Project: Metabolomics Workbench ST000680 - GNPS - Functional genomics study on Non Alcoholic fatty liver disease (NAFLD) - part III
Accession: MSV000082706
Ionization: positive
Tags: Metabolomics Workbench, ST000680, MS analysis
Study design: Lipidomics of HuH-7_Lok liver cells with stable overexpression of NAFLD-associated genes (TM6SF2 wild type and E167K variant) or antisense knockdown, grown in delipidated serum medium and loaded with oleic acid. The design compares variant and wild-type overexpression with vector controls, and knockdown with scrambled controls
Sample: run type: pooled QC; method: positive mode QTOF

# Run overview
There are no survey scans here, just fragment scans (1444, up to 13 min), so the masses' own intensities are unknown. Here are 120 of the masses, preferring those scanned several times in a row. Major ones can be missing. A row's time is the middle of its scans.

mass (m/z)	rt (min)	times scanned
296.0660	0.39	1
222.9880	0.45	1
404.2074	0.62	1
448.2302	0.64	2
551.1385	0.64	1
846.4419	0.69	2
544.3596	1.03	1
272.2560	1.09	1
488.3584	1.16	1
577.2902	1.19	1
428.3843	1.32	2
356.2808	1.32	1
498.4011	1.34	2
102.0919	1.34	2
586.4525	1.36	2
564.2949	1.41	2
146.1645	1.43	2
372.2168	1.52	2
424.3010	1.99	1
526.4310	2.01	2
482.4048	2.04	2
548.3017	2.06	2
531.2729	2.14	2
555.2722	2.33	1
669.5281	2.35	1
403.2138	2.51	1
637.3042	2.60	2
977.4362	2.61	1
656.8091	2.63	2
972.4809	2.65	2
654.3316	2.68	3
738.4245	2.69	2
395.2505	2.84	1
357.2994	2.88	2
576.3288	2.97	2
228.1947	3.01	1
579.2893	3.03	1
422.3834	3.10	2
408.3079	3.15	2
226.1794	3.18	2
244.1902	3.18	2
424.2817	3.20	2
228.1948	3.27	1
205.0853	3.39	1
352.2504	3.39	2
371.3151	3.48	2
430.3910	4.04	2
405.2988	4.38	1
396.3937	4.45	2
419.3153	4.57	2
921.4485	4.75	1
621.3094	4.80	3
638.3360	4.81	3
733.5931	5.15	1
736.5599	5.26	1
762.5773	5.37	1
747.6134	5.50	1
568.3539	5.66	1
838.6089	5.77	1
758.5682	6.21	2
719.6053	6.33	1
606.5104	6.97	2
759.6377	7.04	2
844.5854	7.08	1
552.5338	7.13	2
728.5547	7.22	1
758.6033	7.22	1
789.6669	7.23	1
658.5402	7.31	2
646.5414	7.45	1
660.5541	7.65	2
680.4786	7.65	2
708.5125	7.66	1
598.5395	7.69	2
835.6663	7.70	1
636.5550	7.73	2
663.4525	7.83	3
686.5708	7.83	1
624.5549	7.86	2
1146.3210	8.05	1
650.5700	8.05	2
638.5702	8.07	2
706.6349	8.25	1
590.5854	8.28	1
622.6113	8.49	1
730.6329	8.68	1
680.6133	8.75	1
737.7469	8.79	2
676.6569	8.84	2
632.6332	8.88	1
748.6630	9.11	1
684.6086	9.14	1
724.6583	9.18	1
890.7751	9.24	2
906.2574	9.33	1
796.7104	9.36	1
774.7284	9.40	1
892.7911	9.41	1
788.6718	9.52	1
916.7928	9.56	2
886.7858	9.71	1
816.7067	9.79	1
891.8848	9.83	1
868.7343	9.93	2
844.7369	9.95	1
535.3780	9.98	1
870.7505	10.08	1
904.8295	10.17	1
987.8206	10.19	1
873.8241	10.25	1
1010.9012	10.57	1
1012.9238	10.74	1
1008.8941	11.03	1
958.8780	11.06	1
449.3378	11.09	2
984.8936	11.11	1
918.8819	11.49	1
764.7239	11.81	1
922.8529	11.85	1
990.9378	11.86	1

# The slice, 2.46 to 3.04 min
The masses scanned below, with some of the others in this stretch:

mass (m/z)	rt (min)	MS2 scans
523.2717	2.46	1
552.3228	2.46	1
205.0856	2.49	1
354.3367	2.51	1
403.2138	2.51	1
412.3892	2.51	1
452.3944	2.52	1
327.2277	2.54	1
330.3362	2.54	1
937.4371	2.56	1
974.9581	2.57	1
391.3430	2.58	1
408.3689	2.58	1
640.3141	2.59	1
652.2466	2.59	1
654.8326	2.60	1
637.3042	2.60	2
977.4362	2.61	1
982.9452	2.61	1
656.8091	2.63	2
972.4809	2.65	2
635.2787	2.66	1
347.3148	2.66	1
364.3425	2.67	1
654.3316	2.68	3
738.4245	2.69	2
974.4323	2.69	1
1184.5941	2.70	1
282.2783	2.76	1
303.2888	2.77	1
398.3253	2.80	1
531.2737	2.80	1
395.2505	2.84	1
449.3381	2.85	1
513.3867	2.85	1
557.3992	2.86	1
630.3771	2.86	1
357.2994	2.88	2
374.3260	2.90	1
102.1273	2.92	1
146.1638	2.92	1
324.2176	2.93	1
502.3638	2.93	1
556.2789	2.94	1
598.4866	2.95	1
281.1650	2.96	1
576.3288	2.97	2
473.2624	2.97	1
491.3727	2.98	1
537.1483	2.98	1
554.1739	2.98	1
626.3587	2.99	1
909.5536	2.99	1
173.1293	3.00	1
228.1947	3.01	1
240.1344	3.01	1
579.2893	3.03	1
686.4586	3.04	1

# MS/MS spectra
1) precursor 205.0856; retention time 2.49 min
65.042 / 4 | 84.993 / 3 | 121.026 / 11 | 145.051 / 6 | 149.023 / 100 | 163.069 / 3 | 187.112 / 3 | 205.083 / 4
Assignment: [M+H-H2O]+ of C12H14O4, probably Monobutyl phthalate, CCCCOC(=O)c1ccccc1C(=O)O. (p = 0.74). Class: Benzene and substituted derivatives. A better scan would help confirm this.
Possible structures for C12H14O4 [M+H-H2O]+ (probability):
- Monobutyl phthalate, CCCCOC(=O)c1ccccc1C(=O)O, p=0.74
- none of these, p=0.26
Peak formulas, by exact mass:
- 149.023: C8H5O3+

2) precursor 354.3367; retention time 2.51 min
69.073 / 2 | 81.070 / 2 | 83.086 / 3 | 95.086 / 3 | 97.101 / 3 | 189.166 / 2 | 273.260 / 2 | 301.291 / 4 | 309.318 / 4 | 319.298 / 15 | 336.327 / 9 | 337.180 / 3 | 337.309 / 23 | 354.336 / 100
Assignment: Ion formula C22H44NO2+; adduct and structure open. (p = 1.00).
Peak formulas, by exact mass:
- 354.336: C22H44NO2+ precursor
- 337.309: C22H41O2+
- 336.327: C22H42NO+
- 319.298: C22H39O+
- 301.291: C22H37+
- 273.260: C20H33+
- 97.101: C7H13+
- 95.086: C7H11+
- 83.086: C6H11+
- 81.070: C6H9+

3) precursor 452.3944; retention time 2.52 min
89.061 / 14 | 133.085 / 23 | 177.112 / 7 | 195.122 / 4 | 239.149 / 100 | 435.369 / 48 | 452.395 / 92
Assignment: Ion C24H54NO6+, likely [M+NH4]+ of C24H50O6; structure open. (p = 0.98). Class: Organooxygen compounds.
Possible structures for C24H50O6 [M+NH4]+ (probability):
- CCCCCCCCCCCCCCOCCOCCOCCOCCOCCO, p=0.43
- CCCCCCCCCCCCC(C)OCCOCCOCCOCCOCCO (in silico), p=0.05
- none of these, p=0.52
Peak formulas, by exact mass:
- 452.395: C24H54NO6+ precursor
- 435.369: C24H51O6+
- 239.149: C10H23O6+

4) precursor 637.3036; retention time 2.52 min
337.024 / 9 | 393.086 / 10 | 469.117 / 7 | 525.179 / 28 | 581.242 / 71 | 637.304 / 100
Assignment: Tentative composition C33H51O8P2+. Another ion of the same compound would help confirm this. (p = 0.76).
Peak formulas, by exact mass:
- 637.304: C33H51O8P2+ precursor
- 581.242: C29H43O8P2+
- 525.179: C25H35O8P2+
- 469.117: C21H27O8P2+
- 393.086: C15H23O8P2+

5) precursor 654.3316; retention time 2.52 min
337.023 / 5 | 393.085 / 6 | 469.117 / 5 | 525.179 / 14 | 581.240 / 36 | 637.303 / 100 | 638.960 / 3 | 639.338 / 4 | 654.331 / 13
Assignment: [M+NH4]+ of C33H50O8P2; best candidate, uncertain: CC(C)(C)c1ccc(OP2(=O)OCC3(CO2)COP(=O)(Oc2ccc(C(C)(C)C)cc2C(C)(C)C)OC3)c(C(C)(C)C)c1. (p = 0.63).
Possible structures for C33H50O8P2 [M+NH4]+ (probability):
- CC(C)(C)c1ccc(OP2(=O)OCC3(CO2)COP(=O)(Oc2ccc(C(C)(C)C)cc2C(C)(C)C)OC3)c(C(C)(C)C)c1, p=0.63
- none of these, p=0.37
Peak formulas, by exact mass:
- 654.331: C33H54NO8P2+ precursor
- 637.303: C33H51O8P2+
- 581.240: C29H43O8P2+
- 525.179: C25H35O8P2+
- 469.117: C21H27O8P2+
- 393.085: C15H23O8P2+
- 337.023: C11H15O8P2+

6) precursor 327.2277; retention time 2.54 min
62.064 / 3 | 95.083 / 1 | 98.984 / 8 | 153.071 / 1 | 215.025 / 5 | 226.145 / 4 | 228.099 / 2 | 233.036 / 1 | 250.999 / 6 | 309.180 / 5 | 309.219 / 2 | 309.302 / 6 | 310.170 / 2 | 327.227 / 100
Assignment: Precursor loses H2O to 309.219. No formula scored well. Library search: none.

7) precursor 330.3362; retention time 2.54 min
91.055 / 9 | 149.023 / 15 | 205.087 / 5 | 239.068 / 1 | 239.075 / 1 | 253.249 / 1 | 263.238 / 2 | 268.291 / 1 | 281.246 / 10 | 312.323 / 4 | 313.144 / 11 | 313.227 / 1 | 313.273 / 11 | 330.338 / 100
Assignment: Tentative composition C20H44NO2+.

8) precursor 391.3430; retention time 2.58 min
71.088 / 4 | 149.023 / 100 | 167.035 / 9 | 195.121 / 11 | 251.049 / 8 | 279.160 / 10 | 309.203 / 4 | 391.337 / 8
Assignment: Tentative composition C22H47O5+. Another ion of the same compound would help confirm this.

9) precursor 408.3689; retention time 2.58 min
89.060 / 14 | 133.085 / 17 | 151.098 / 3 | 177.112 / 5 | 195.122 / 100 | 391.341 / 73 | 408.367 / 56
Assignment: [M+NH4]+ of C22H46O5; a weak lead is 2-[2-[2-(2-tetradecoxyethoxy)ethoxy]ethoxy]ethanol, CCCCCCCCCCCCCCOCCOCCOCCOCCO or something close to it. (p = 0.51). Class: Organooxygen compounds.
Peak formulas, by exact mass:
- 408.367: C22H50NO5+ precursor
- 391.341: C22H47O5+
- 195.122: C8H19O5+

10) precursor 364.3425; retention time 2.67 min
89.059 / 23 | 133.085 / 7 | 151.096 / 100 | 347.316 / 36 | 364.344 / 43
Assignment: Likely 2-[2-(2-tetradecoxyethoxy)ethoxy]ethanol, CCCCCCCCCCCCCCOCCOCCOCCO or a close isomer (C20H42O4, [M+NH4]+). (p = 0.72). Class: Organooxygen compounds.
Peak formulas, by exact mass:
- 364.344: C20H46NO4+ precursor
- 347.316: C20H43O4+
- 151.096: C6H15O4+

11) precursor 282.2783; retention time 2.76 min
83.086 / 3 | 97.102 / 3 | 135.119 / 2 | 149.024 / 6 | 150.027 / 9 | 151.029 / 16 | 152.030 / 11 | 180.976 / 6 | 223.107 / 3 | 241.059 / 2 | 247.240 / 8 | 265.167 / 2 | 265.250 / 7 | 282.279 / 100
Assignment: Tentative composition C18H36NO+. A better scan would help confirm this.

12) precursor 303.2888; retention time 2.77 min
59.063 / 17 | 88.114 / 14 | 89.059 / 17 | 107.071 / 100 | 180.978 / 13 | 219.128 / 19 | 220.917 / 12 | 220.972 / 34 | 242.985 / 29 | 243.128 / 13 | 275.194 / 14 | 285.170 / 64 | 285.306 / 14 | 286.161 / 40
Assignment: Tentative composition C18H39O3+.

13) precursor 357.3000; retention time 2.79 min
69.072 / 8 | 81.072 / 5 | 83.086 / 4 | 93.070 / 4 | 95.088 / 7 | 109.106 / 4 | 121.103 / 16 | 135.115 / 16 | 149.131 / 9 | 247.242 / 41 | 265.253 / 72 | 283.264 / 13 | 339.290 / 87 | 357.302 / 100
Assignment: Lipid MG 18:1 (C21H40O4, [M+H]+), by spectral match. Double-bond position and branching are not determined. Belongs to monoacylglycerol.
Peak formulas, by exact mass:
- 357.302: C21H41O4+ precursor
- 339.290: C21H39O3+
- 283.264: C18H35O2+
- 265.253: C18H33O+
- 247.242: C18H31+
- 93.070: C7H9+
- 83.086: C6H11+

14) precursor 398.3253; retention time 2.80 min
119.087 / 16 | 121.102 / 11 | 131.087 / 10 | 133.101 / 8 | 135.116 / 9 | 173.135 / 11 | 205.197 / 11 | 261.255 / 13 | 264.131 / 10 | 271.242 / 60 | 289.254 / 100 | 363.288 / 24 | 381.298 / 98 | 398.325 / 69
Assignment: Ion formula C23H44NO4+; adduct and structure open. (p = 1.00). Class: Glycerolipids.
Peak formulas, by exact mass:
- 398.325: C23H44NO4+ precursor
- 381.298: C23H41O4+
- 363.288: C23H39O3+
- 289.254: C20H33O+
- 271.242: C20H31+
- 135.116: C10H15+
- 133.101: C10H13+
- 131.087: C10H11+
- 121.102: C9H13+

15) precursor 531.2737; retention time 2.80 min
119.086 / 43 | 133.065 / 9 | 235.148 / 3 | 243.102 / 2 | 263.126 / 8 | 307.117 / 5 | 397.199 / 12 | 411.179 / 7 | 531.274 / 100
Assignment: Fragments with one fitting formula: 119.086 C9H11+. Formula candidates: C33H39O6+ 0.27. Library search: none.

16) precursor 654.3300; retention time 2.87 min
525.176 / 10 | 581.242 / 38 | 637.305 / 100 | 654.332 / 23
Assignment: [M+NH4]+ of C33H50O8P2; best candidate, uncertain: CC(C)(C)c1ccc(OP2(=O)OCC3(CO2)COP(=O)(Oc2ccc(C(C)(C)C)cc2C(C)(C)C)OC3)c(C(C)(C)C)c1. (p = 0.63).
Possible structures for C33H50O8P2 [M+NH4]+ (probability):
- CC(C)(C)c1ccc(OP2(=O)OCC3(CO2)COP(=O)(Oc2ccc(C(C)(C)C)cc2C(C)(C)C)OC3)c(C(C)(C)C)c1, p=0.63
- none of these, p=0.37
Peak formulas, by exact mass:
- 654.332: C33H54NO8P2+ precursor
- 637.305: C33H51O8P2+
- 581.242: C29H43O8P2+
- 525.176: C25H35O8P2+

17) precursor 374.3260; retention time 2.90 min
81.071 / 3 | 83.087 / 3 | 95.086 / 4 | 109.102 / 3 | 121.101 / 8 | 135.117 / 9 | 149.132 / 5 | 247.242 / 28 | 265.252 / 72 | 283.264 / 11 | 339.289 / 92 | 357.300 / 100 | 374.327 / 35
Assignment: Comes out with scan 13, and the two masses fit one molecule, C21H40O4, as [M+H]+ there and [M+NH4]+ here. Lipid MG 18:1 (C21H40O4, [M+NH4]+); chains and positions are not fixed. (p = 0.91).
Peak formulas, by exact mass:
- 374.327: C21H44NO4+ precursor
- 357.300: C21H41O4+
- 339.289: C21H39O3+
- 283.264: C18H35O2+
- 265.252: C18H33O+
- 247.242: C18H31+
- 149.132: C11H17+
- 135.117: C10H15+
- 121.101: C9H13+
- 95.086: C7H11+

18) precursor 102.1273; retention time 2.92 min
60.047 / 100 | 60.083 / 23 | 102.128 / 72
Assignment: Tentative composition C6H16N+.

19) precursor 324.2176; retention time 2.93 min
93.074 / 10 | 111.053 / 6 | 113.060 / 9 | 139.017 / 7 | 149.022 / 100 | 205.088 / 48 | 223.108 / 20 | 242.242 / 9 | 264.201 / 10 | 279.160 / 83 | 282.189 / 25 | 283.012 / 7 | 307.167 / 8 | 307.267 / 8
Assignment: Precursor loses C2H7N to 279.160. Fragments with one fitting formula: 113.060 C6H9O2+. No formula scored well. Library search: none.

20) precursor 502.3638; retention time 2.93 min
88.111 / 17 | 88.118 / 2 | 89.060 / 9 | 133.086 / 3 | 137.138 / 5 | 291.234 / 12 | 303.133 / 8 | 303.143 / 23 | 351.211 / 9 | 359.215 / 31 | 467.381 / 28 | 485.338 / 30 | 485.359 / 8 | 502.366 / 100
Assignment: Precursor loses NH3 to 485.338. Fragments with one fitting formula: 89.060 C4H9O2+, 88.111 C5H14N+. No formula scored well. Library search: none.

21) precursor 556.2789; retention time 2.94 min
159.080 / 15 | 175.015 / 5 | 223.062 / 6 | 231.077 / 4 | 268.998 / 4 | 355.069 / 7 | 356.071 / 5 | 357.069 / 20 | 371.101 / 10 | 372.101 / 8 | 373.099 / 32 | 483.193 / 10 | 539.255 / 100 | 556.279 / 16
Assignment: Formula C24H43N3O10 ([M+Na]+), rings plus double bonds: 5. No structure assigned.
Peak formulas, by exact mass:
- 556.279: C24H43N3NaO10+ precursor
- 539.255: C24H40N2NaO10+
- 483.193: C20H32N2NaO10+
- 373.099: C13H20NNaO10+•
- 372.101: C12H19N3NaO9+
- 357.069: C12H16NNaO10+•
- 356.071: C11H15N3NaO9+
- 159.080: C11H11O+

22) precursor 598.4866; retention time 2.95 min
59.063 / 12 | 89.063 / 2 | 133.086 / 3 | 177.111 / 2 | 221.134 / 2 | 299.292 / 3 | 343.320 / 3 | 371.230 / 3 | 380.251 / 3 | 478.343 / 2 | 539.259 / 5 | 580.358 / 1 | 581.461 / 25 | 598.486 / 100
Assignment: Ion C31H68NO9+, likely [M+NH4]+ of C31H64O9; structure open. A better scan would help confirm this. (p = 0.79).
Possible structures for C31H64O9 [M+NH4]+ (probability):
- CCCCCCCCCCCCCCCOCCOCCOCCOCCOCCOCCOCCOCCO, p=0.33
- CC(C)CCCC(C)CCCC(C)CCOCCOCCOCCOCCOCCOCCOCCOCCO, p=0.03
- none of these, p=0.64
Peak formulas, by exact mass:
- 598.486: C31H68NO9+ precursor
- 581.461: C31H65O9+
- 371.230: C16H35O9+
- 299.292: C19H39O2+
- 221.134: C17H17+

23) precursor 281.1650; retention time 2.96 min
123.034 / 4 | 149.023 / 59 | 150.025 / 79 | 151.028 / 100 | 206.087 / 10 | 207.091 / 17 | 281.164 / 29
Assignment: Tentative composition C16H23O4+. The selected precursor is its M+2 isotope peak.

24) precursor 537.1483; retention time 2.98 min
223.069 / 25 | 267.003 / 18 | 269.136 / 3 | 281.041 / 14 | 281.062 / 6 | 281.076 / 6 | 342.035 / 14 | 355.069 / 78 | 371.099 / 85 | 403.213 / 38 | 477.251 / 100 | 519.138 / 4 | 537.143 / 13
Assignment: Likely siloxane background ion. (p = 0.95)

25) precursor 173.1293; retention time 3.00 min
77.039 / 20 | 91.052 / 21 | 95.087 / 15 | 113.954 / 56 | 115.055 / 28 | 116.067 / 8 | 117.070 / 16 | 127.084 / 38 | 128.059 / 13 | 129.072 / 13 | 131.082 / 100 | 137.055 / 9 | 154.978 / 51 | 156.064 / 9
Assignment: Precursor loses C3H6 to 131.082. Fragments with one fitting formula: 95.087 C7H11+. No formula scored well. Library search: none.

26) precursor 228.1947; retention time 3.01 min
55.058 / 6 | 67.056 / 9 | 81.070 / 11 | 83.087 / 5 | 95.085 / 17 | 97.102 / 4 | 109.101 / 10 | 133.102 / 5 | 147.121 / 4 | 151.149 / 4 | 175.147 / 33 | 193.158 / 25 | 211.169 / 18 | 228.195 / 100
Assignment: Ion formula C13H26NO2+; adduct and structure open. (p = 1.00). Class: Fatty Acyls.
Peak formulas, by exact mass:
- 228.195: C13H26NO2+ precursor
- 211.169: C13H23O2+
- 193.158: C13H21O+
- 151.149: C11H19+
- 133.102: C10H13+
- 109.101: C8H13+
- 97.102: C7H13+
- 95.085: C7H11+
- 83.087: C6H11+
- 81.070: C6H9+

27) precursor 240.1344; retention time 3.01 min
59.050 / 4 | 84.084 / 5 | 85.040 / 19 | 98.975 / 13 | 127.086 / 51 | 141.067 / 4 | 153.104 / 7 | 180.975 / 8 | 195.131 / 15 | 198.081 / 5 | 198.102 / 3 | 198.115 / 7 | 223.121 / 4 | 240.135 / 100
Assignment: Fragments with one fitting formula: 85.040 C3H5N2O+, 59.050 C3H7O+. No formula scored well. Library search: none.

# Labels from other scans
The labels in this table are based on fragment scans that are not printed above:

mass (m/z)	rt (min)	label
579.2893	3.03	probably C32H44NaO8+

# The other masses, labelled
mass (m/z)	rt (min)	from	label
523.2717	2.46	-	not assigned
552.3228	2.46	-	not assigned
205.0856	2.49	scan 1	likely Monobutyl phthalate, C12H14O4 [M+H-H2O]+, usually a lab contaminant
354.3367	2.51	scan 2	C22H44NO2+
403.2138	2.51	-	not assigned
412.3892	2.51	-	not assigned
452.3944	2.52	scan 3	probably C24H50O6 [M+NH4]+
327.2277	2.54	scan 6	not assigned
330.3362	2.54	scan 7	tentatively C20H44NO2+
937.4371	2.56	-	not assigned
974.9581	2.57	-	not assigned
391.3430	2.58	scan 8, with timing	probably [M+H]+ of the molecule that gives 408.3689 (C22H46O5), usually a lab contaminant
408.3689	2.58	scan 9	tentatively 2-[2-[2-(2-tetradecoxyethoxy)ethoxy]ethoxy]ethanol or an isomer, C22H46O5 [M+NH4]+, usually a lab contaminant
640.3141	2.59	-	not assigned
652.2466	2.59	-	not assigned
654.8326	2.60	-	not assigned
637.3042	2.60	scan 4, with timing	probably [M+H]+ of the molecule that gives 654.3316 (C33H50O8P2), usually a lab contaminant
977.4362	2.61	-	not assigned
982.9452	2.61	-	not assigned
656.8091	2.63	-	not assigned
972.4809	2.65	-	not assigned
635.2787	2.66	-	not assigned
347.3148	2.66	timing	probably [M+H]+ of the molecule that gives 364.3425 (likely 2-[2-(2-tetradecoxyethoxy)ethoxy]ethanol or an isomer), usually a lab contaminant
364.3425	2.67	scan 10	likely 2-[2-(2-tetradecoxyethoxy)ethoxy]ethanol or an isomer, C20H42O4 [M+NH4]+, usually a lab contaminant
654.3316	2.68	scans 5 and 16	tentatively CC(C)(C)c1ccc(OP2(=O)OCC3(CO2)COP(=O)(Oc2ccc(C(C)(C)C)cc2C(C)(C)C)OC3)c(C(C)(C)C)c1, C33H50O8P2 [M+NH4]+, usually a lab contaminant
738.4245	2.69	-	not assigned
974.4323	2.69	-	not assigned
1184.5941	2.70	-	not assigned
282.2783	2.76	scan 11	tentatively C18H36NO+
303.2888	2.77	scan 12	tentatively C18H39O3+
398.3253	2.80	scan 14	C23H44NO4+
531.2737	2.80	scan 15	not assigned
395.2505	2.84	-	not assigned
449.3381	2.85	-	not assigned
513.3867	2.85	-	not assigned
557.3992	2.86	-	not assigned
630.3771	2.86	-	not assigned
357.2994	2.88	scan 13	putatively MG 18:1, C21H40O4 [M+H]+
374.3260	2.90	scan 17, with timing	probably [M+NH4]+ of the molecule that gives 357.2994 (putatively MG 18:1)
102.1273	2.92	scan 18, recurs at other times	tentatively C6H16N+ (perhaps background, or a peak's tail)
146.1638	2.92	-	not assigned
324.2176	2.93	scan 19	not assigned
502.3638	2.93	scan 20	not assigned
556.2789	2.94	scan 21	probably C24H43N3O10 [M+Na]+
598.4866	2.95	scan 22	probably C31H64O9 [M+NH4]+
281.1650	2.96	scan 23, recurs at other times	perhaps an isotope peak of C16H23O4+ (perhaps background, or a peak's tail)
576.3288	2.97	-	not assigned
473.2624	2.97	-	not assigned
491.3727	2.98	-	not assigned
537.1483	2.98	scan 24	probably a siloxane background ion
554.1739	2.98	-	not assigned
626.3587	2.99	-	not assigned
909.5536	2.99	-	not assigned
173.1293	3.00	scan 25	not assigned
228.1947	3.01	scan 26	C13H26NO2+
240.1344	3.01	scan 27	not assigned
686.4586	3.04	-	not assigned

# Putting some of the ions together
- At 2.58 min, 2 masses probably come from one molecule, tentatively 2-[2-[2-(2-tetradecoxyethoxy)ethoxy]ethoxy]ethanol or an isomer (C22H46O5), usually a lab contaminant: 408.3689 [M+NH4]+ and 391.3430 [M+H]+.
- At 2.67 min, 2 masses probably come from one molecule, likely 2-[2-(2-tetradecoxyethoxy)ethoxy]ethanol or an isomer (C20H42O4), usually a lab contaminant: 364.3425 [M+NH4]+ and 347.3148 [M+H]+.
- At 2.68 min, 2 masses probably come from one molecule, tentatively CC(C)(C)c1ccc(OP2(=O)OCC3(CO2)COP(=O)(Oc2ccc(C(C)(C)C)cc2C(C)(C)C)OC3)c(C(C)(C)C)c1 (C33H50O8P2), usually a lab contaminant: 654.3316 [M+NH4]+ and 637.3042 [M+H]+.
- At 2.88 min, 2 masses probably come from one molecule, putatively MG 18:1 (C21H40O4): 357.2994 [M+H]+ and 374.3260 [M+NH4]+.